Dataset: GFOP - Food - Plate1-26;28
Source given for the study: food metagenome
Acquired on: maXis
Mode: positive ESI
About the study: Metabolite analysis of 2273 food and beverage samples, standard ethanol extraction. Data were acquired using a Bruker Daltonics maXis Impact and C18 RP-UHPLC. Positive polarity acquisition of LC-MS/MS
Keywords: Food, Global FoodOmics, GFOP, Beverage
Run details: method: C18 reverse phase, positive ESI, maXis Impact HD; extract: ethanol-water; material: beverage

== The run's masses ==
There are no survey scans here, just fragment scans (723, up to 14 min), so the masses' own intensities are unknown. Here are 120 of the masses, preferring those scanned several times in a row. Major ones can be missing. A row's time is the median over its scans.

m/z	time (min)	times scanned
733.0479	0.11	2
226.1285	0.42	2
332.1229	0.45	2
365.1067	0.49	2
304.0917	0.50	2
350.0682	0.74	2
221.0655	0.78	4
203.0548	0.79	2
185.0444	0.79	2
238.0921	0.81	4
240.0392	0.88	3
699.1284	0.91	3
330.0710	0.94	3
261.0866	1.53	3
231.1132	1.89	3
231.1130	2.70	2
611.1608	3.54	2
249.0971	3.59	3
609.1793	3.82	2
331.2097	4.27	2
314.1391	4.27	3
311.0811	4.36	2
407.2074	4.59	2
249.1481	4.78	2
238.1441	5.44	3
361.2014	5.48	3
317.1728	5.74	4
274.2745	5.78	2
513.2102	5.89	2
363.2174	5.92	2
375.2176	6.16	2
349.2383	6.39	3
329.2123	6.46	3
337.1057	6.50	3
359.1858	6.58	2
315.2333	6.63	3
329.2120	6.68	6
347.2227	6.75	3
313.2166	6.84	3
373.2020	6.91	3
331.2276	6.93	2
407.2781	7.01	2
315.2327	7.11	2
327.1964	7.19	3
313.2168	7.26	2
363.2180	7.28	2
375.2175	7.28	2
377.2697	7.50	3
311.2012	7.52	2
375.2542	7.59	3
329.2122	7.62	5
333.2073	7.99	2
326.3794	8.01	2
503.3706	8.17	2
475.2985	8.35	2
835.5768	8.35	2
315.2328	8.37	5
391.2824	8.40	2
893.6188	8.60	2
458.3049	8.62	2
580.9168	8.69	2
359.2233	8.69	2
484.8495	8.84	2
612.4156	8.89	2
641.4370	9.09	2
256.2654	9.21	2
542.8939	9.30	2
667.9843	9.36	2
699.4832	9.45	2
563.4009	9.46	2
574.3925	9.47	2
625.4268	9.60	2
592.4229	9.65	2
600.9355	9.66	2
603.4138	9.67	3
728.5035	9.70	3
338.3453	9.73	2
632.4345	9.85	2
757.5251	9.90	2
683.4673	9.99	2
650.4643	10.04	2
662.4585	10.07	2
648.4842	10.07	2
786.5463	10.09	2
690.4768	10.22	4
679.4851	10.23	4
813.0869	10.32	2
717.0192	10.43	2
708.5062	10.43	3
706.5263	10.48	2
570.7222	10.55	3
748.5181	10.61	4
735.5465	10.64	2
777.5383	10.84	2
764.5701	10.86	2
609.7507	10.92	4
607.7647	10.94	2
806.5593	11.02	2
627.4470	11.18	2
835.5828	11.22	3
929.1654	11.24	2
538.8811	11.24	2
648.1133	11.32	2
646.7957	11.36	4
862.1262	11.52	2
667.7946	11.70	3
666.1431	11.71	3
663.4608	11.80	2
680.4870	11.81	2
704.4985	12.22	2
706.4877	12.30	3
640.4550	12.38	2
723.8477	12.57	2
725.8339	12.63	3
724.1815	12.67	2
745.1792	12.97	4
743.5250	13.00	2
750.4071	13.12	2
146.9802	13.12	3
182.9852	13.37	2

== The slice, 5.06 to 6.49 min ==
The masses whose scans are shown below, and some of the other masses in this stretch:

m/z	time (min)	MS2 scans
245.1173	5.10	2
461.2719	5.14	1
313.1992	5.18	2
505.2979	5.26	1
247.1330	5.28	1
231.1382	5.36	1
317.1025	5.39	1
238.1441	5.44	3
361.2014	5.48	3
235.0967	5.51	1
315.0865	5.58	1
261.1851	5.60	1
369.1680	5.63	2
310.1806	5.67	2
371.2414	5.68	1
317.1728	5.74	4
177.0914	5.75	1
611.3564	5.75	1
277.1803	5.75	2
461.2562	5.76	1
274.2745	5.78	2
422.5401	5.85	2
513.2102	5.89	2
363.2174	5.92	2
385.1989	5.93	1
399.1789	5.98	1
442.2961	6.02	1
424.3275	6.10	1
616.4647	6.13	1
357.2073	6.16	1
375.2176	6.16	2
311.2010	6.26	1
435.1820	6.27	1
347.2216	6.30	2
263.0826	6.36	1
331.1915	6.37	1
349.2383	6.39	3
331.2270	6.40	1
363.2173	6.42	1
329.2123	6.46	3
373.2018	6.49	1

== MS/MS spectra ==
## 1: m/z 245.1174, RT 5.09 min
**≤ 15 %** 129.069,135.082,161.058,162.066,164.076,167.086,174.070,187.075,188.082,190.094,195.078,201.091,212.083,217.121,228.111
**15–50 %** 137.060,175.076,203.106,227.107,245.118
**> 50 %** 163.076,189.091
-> The ion is C15H17O3+. Confidence 0.98.
Assigned peaks:
- 245.118 = precursor
- 227.107 = C15H15O2+
- 217.121 = C14H17O2+
- 212.083 = C14H12O2+•
- 203.106 = C13H15O2+
- 201.091 = C13H13O2+
- 189.091 = C12H13O2+
- 187.075 = C12H11O2+
- 175.076 = C11H11O2+
- 167.086 = C13H11+
- 163.076 = C10H11O2+
- 137.060 = C8H9O2+

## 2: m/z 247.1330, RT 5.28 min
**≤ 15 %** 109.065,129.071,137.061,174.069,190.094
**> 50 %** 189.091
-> The ion is C15H19O3+. Confidence 0.99.
Assigned peaks:
- 189.091 = C12H13O2+
- 137.061 = C8H9O2+
- 129.071 = C10H9+
- 109.065 = C7H9O+

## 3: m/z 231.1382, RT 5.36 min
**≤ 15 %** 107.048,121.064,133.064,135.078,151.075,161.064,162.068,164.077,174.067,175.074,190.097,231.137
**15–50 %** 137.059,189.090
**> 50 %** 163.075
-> The ion is C15H19O2+. Confidence 0.99.
Assigned peaks:
- 231.137 = precursor
- 189.090 = C12H13O2+
- 174.067 = C11H10O2+•
- 163.075 = C10H11O2+
- 151.075 = C9H11O2+
- 137.059 = C8H9O2+
- 133.064 = C9H9O+
- 107.048 = C7H7O+

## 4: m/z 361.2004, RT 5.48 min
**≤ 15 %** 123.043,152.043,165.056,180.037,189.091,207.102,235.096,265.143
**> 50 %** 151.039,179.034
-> The ion is C21H29O5+. Confidence 0.94.
Assigned peaks:
- 265.143 = C15H21O4+
- 235.096 = C13H15O4+
- 207.102 = C12H15O3+
- 189.091 = C12H13O2+
- 179.034 = C9H7O4+
- 165.056 = C9H9O3+
- 151.039 = C8H7O3+
- 123.043 = C7H7O2+

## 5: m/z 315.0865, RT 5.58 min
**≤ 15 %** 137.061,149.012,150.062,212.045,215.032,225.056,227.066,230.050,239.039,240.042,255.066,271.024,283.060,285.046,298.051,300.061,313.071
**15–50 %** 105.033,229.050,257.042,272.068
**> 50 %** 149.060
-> The ion is C17H15O6+. Confidence 0.96.
Assigned peaks:
- 283.060 = C16H11O5+
- 272.068 = C15H12O5+•
- 255.066 = C15H11O4+
- 240.042 = C14H8O4+•
- 229.050 = C13H9O4+
- 225.056 = C14H9O3+
- 149.060 = C9H9O2+
- 137.061 = C8H9O2+
- 105.033 = C7H5O+

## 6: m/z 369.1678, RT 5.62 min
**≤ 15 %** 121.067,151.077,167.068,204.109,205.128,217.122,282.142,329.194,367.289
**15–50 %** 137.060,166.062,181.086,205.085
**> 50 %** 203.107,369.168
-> Not annotated.

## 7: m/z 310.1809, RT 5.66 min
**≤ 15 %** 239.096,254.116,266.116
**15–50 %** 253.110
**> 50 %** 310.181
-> The ion is C20H24NO2+. Confidence 0.99.
Assigned peaks:
- 310.181 = precursor
- 253.110 = C16H15NO2+•

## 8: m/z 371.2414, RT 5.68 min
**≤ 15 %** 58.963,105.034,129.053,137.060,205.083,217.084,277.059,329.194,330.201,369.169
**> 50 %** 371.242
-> Ion formula probably C18H36NaO6+. Confidence 0.78.
Assigned peaks:
- 371.242 = precursor
- 329.194 = C15H30NaO6+
- 137.060 = C8H9O2+
- 129.053 = C4H10NaO3+
- 105.034 = C7H5O+

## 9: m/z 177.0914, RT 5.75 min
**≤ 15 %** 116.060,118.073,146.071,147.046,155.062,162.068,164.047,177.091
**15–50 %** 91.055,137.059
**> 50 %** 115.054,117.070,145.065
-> The ion is C11H13O2+. Confidence 1.00.
Assigned peaks:
- 177.091 = precursor
- 145.065 = C10H9O+
- 117.070 = C9H9+
- 115.054 = C9H7+
- 91.055 = C7H7+

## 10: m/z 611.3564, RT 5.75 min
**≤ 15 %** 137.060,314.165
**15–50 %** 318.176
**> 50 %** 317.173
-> The ion is C34H52NaO8+. Confidence 1.00. Likely class: Phenols.
Assigned peaks:
- 317.173 = C17H26NaO4+
- 137.060 = C8H9O2+

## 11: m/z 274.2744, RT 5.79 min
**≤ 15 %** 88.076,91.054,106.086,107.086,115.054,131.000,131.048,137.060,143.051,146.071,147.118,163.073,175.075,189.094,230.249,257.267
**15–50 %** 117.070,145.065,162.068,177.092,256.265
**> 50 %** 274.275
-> The ion is C16H36NO2+.

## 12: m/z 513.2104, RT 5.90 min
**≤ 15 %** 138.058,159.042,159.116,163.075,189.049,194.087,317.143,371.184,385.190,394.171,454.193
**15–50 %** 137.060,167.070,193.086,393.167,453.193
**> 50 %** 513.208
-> Tentatively COc1cc(CCC(CC(CCc2cc(OC)c(O)c(OC)c2)OC(C)=O)OC(C)=O)ccc1O (C26H34O9, [M+Na]+). Confidence 0.65. Likely class: Diarylheptanoids.
Assigned peaks:
- 513.208 = precursor
- 453.193 = C26H29O7+
- 393.167 = C22H26NaO5+
- 193.086 = C11H13O3+
- 167.070 = C9H11O3+
- 163.075 = C10H11O2+
- 159.116 = C12H15+
- 159.042 = C8H8NaO2+
- 137.060 = C8H9O2+
Possible structures for C26H34O9 [M+Na]+ (probability):
- COc1cc(CCC(CC(CCc2cc(OC)c(O)c(OC)c2)OC(C)=O)OC(C)=O)ccc1O 0.65
- none of these 0.35

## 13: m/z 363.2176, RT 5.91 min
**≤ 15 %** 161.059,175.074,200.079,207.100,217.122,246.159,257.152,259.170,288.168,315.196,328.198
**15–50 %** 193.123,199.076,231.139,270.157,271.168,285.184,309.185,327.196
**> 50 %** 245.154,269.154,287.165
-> C21H31O5+; most likely C21H30O5 as [M+H]+. No structure assigned. Confidence 0.76.
Assigned peaks:
- 327.196 = C21H27O3+
- 315.196 = C20H27O3+
- 309.185 = C21H25O2+
- 287.165 = C18H23O3+
- 285.184 = C19H25O2+
- 271.168 = C18H23O2+
- 269.154 = C18H21O2+
- 259.170 = C17H23O2+
- 245.154 = C16H21O2+
- 231.139 = C15H19O2+
- 217.122 = C14H17O2+
- 199.076 = C13H11O2+
- 193.123 = C12H17O2+
- 161.059 = C10H9O2+

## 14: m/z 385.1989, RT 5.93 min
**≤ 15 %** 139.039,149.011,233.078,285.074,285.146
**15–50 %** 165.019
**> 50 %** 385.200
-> Comes out with scan 13, and together they fit one molecule, C21H30O5, as [M+H]+ there and [M+Na]+ here. That would make the ion C21H30NaO5+.
Assigned peaks:
- 385.200 = precursor
- 285.146 = C16H22NaO3+
- 285.074 = C14H14NaO5+
- 233.078 = C11H14NaO4+
- 165.019 = C8H5O4+
- 139.039 = C7H7O3+

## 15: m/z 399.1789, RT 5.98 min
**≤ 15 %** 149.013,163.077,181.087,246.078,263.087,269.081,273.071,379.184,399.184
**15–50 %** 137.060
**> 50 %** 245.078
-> Ion formula probably C21H28NaO6+. Confidence 0.66.
Assigned peaks:
- 245.078 = C12H14NaO4+
- 181.087 = C10H13O3+
- 137.060 = C8H9O2+

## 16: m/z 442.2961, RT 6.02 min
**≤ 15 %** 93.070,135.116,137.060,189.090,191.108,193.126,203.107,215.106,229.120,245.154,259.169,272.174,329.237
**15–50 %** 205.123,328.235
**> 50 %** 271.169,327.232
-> The ion is C27H40NO4+. Confidence 0.97.
Assigned peaks:
- 327.232 = C22H31O2+
- 271.169 = C18H23O2+
- 259.169 = C17H23O2+
- 245.154 = C16H21O2+
- 215.106 = C14H15O2+
- 205.123 = C13H17O2+
- 203.107 = C13H15O2+
- 189.090 = C12H13O2+
- 137.060 = C8H9O2+
- 135.116 = C10H15+
- 93.070 = C7H9+

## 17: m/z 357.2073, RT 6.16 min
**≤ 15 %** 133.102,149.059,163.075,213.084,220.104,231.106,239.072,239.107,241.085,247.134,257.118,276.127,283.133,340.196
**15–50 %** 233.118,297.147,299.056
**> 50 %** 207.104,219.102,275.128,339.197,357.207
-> The ion is C22H29O4+. Confidence 0.92.
Assigned peaks:
- 357.207 = precursor
- 339.197 = C22H27O3+
- 283.133 = C18H19O3+
- 275.128 = C16H19O4+
- 257.118 = C16H17O3+
- 247.134 = C15H19O3+
- 241.085 = C15H13O3+
- 239.107 = C16H15O2+
- 233.118 = C14H17O3+
- 219.102 = C13H15O3+
- 163.075 = C10H11O2+
- 149.059 = C9H9O2+
- 133.102 = C10H13+

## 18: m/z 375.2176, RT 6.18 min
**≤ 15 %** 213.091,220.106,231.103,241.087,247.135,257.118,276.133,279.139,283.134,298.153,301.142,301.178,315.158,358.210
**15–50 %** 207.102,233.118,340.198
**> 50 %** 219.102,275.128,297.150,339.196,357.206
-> C22H31O5+; most likely C22H30O5 as [M+H]+. No structure assigned. Confidence 0.90.
Assigned peaks:
- 357.206 = C22H29O4+
- 339.196 = C22H27O3+
- 315.158 = C19H23O4+
- 301.142 = C18H21O4+
- 297.150 = C19H21O3+
- 279.139 = C19H19O2+
- 275.128 = C16H19O4+
- 257.118 = C16H17O3+
- 233.118 = C14H17O3+
- 219.102 = C13H15O3+
- 213.091 = C14H13O2+
- 207.102 = C12H15O3+
Possible structures for C22H30O5 [M+H]+ (probability):
- C=C(C)C1CCC(C)(O)C2Oc3cc(CCCCC)c(C(=O)O)c(O)c3C12 0.16
- CCCCCc1cc2c(c(O)c1C(=O)O)C1C=C(C)CCC1(O)C(C)(C)O2 0.09
- Cannabielsoic acid B, C=C(C)C1CCC(C)(O)C2Oc3c(C(=O)O)c(CCCCC)cc(O)c3C12 0.06
- none of these 0.69

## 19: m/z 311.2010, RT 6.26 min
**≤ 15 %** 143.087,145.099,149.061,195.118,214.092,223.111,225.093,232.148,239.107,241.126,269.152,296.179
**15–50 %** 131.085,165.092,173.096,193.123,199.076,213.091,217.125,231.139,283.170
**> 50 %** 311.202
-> Ion formula probably C21H27O2+. Confidence 0.67.
Assigned peaks:
- 311.202 = precursor
- 296.179 = C20H24O2+•
- 283.170 = C19H23O2+
- 239.107 = C16H15O2+
- 231.139 = C15H19O2+
- 223.111 = C16H15O+
- 213.091 = C14H13O2+
- 199.076 = C13H11O2+
- 193.123 = C12H17O2+
- 173.096 = C12H13O+
- 165.092 = C10H13O2+
- 131.085 = C10H11+

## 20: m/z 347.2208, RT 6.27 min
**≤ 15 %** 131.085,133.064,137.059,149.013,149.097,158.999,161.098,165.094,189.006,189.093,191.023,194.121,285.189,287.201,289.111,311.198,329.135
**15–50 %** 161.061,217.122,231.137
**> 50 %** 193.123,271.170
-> Ion formula probably C21H31O4+. Confidence 0.80.
Assigned peaks:
- 287.201 = C19H27O2+
- 271.170 = C18H23O2+
- 231.137 = C15H19O2+
- 217.122 = C14H17O2+
- 193.123 = C12H17O2+
- 149.097 = C10H13O+
- 137.059 = C8H9O2+
- 131.085 = C10H11+

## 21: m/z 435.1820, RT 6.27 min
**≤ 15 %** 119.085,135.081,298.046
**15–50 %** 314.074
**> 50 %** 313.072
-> Small ions: 135.081 C9H11O+, 119.085 C9H11+.

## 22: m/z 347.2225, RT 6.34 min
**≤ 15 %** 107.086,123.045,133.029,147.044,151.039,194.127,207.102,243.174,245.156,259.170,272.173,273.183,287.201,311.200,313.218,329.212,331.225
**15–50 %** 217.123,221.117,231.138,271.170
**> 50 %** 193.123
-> C21H31O4+; most likely C21H30O4 as [M+H]+. No structure assigned. Confidence 0.92.
Assigned peaks:
- 329.212 = C21H29O3+
- 311.200 = C21H27O2+
- 287.201 = C19H27O2+
- 271.170 = C18H23O2+
- 259.170 = C17H23O2+
- 243.174 = C17H23O+
- 231.138 = C15H19O2+
- 221.117 = C13H17O3+
- 217.123 = C14H17O2+
- 207.102 = C12H15O3+
- 193.123 = C12H17O2+
- 151.039 = C8H7O3+
- 147.044 = C9H7O2+
- 133.029 = C8H5O2+
- 123.045 = C7H7O2+
- 107.086 = C8H11+
Possible structures for C21H30O4 [M+H]+ (probability):
- Cannabimovone, C=C(C)C1CC(C(C)=O)C(O)C1c1c(O)cc(CCCCC)cc1O 0.18
- CCCCCc1cc(O)c2c(c1)OC(C)(C)C1CCC(OCO)=CC21 0.13
- Cannabitriol, CCCCCc1cc(O)c2c(c1)OC(C)(C)C1=C2C(O)C(C)(O)CC1 0.10
- CCCCCc1cc(O)c2c(c1)OC(C)(C)C1=C2CC(C)(O)C(O)C1 0.03
- none of these 0.56

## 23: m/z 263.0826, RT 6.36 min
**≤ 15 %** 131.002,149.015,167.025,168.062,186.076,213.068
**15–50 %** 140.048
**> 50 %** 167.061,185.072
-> Candidate ion formulas, none certain: C14H16O3P+ 0.36.

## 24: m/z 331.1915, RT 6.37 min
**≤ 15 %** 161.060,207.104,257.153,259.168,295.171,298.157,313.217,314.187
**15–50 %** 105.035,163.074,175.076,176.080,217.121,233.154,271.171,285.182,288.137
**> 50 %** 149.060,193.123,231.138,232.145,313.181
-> The ion is C20H27O4+. Confidence 0.99.
Assigned peaks:
- 313.181 = C20H25O3+
- 298.157 = C19H22O3+•
- 295.171 = C20H23O2+
- 288.137 = C17H20O4+•
- 271.171 = C18H23O2+
- 259.168 = C17H23O2+
- 257.153 = C17H21O2+
- 233.154 = C15H21O2+
- 232.145 = C15H20O2+•
- 231.138 = C15H19O2+
- 217.121 = C14H17O2+
- 193.123 = C12H17O2+
- 175.076 = C11H11O2+
- 161.060 = C10H9O2+
- 149.060 = C9H9O2+

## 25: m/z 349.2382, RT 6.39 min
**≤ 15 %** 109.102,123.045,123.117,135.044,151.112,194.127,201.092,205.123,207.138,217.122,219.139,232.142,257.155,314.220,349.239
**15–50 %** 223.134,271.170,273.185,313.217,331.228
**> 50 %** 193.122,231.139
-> C21H33O4+; most likely C21H32O4 as [M+H]+. No structure assigned. Confidence 0.94.
Assigned peaks:
- 349.239 = precursor
- 331.228 = C21H31O3+
- 313.217 = C21H29O2+
- 273.185 = C18H25O2+
- 271.170 = C18H23O2+
- 231.139 = C15H19O2+
- 223.134 = C13H19O3+
- 219.139 = C14H19O2+
- 217.122 = C14H17O2+
- 207.138 = C13H19O2+
- 205.123 = C13H17O2+
- 193.122 = C12H17O2+
- 151.112 = C10H15O+
- 135.044 = C8H7O2+
- 123.117 = C9H15+
- 123.045 = C7H7O2+
- 109.102 = C8H13+
Possible structures for C21H32O4 [M+H]+ (probability):
- Cannabiripsol, CCCCCc1cc(O)c2c(c1)OC(C)(C)C1CCC(C)(O)C(O)C21 0.26
- CCCCCc1cc(O)c2c(c1)OC(C)(CCC(O)C(C)(C)O)C=C2 0.06
- none of these 0.68

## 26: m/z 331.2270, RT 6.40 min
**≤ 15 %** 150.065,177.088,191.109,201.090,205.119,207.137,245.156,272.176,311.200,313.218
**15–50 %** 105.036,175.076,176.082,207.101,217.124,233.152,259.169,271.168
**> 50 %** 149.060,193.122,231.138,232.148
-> Comes out with scan 25, and together they fit one molecule, C21H32O4, as [M+H]+ there and [M+H-H2O]+ here. That would make the ion C21H31O3+.
Assigned peaks:
- 313.218 = C21H29O2+
- 272.176 = C18H24O2+•
- 271.168 = C18H23O2+
- 259.169 = C17H23O2+
- 231.138 = C15H19O2+
- 207.137 = C13H19O2+
- 207.101 = C12H15O3+
- 193.122 = C12H17O2+
- 175.076 = C11H11O2+
- 149.060 = C9H9O2+

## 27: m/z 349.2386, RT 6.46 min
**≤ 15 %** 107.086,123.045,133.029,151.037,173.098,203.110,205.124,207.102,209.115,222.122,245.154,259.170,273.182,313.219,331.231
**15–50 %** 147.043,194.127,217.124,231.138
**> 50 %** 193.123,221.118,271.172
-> Ion formula probably C21H33O4+. Confidence 0.87.
Assigned peaks:
- 259.170 = C17H23O2+
- 245.154 = C16H21O2+
- 231.138 = C15H19O2+
- 221.118 = C13H17O3+
- 217.124 = C14H17O2+
- 207.102 = C12H15O3+
- 205.124 = C13H17O2+
- 193.123 = C12H17O2+
- 147.043 = C9H7O2+
- 133.029 = C8H5O2+
- 123.045 = C7H7O2+
- 107.086 = C8H11+
Possible structures for C21H32O4 [M+H]+ (probability):
- CCCCCc1cc(O)c2c(c1)OC(C)(CCC(O)C(C)(C)O)C=C2 0.15
- Tricycloalternarene 1b, CC(CO)CCCC(C)C1=CCC2(C)OC3=C(CC12)C(=O)C(O)CC3 0.04
- none of these 0.81

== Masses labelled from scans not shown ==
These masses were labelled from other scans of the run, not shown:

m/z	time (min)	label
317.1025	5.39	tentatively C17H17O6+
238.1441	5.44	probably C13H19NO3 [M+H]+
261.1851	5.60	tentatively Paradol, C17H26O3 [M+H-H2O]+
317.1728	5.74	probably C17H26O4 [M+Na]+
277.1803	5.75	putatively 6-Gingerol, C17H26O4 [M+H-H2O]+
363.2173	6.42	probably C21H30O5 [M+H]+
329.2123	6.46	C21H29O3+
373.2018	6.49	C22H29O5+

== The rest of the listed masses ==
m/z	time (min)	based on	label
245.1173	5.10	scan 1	C15H17O3+
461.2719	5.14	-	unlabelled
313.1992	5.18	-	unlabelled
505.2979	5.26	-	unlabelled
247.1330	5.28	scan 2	C15H19O3+
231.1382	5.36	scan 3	C15H19O2+
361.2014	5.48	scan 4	C21H29O5+
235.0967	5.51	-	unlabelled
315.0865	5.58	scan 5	C17H15O6+
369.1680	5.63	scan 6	unlabelled
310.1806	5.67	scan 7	C20H24NO2+
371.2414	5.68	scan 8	tentatively C18H36NaO6+
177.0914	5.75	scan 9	C11H13O2+
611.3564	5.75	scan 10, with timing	probably [2M+Na]+ of the molecule that gives 277.1803 (putatively 6-Gingerol)
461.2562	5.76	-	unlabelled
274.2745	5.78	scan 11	probably C16H36NO2+
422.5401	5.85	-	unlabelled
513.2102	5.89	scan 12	tentatively COc1cc(CCC(CC(CCc2cc(OC)c(O)c(OC)c2)OC(C)=O)OC(C)=O)ccc1O, C26H34O9 [M+Na]+
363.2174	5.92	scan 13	probably C21H30O5 [M+H]+
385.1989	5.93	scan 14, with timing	probably [M+Na]+ of the molecule that gives 363.2174 (C21H30O5)
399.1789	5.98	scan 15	tentatively C21H28NaO6+
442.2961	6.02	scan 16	C27H40NO4+
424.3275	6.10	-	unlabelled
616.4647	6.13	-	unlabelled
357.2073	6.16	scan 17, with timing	probably [M+H-H2O]+ of the molecule that gives 375.2176 (C22H30O5)
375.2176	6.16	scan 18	probably C22H30O5 [M+H]+
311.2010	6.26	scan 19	tentatively C21H27O2+
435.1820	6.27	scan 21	unlabelled
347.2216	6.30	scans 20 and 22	probably C21H30O4 [M+H]+
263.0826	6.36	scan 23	unlabelled
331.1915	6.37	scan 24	C20H27O4+
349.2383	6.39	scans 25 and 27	probably C21H32O4 [M+H]+
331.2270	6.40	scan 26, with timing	probably [M+H-H2O]+ of the molecule that gives 349.2383 (C21H32O4)

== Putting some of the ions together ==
- At 5.75 min, 2 masses probably come from one molecule, putatively 6-Gingerol (C17H26O4): 277.1803 [M+H-H2O]+ and 611.3564 [2M+Na]+.
- At 5.92 min, 2 masses probably come from one molecule, C21H30O5: 363.2174 [M+H]+ and 385.1989 [M+Na]+.
- At 6.16 min, 2 masses probably come from one molecule, C22H30O5: 375.2176 [M+H]+ and 357.2073 [M+H-H2O]+.
- At 6.39 min, 2 masses probably come from one molecule, C21H32O4: 349.2383 [M+H]+ and 331.2270 [M+H-H2O]+.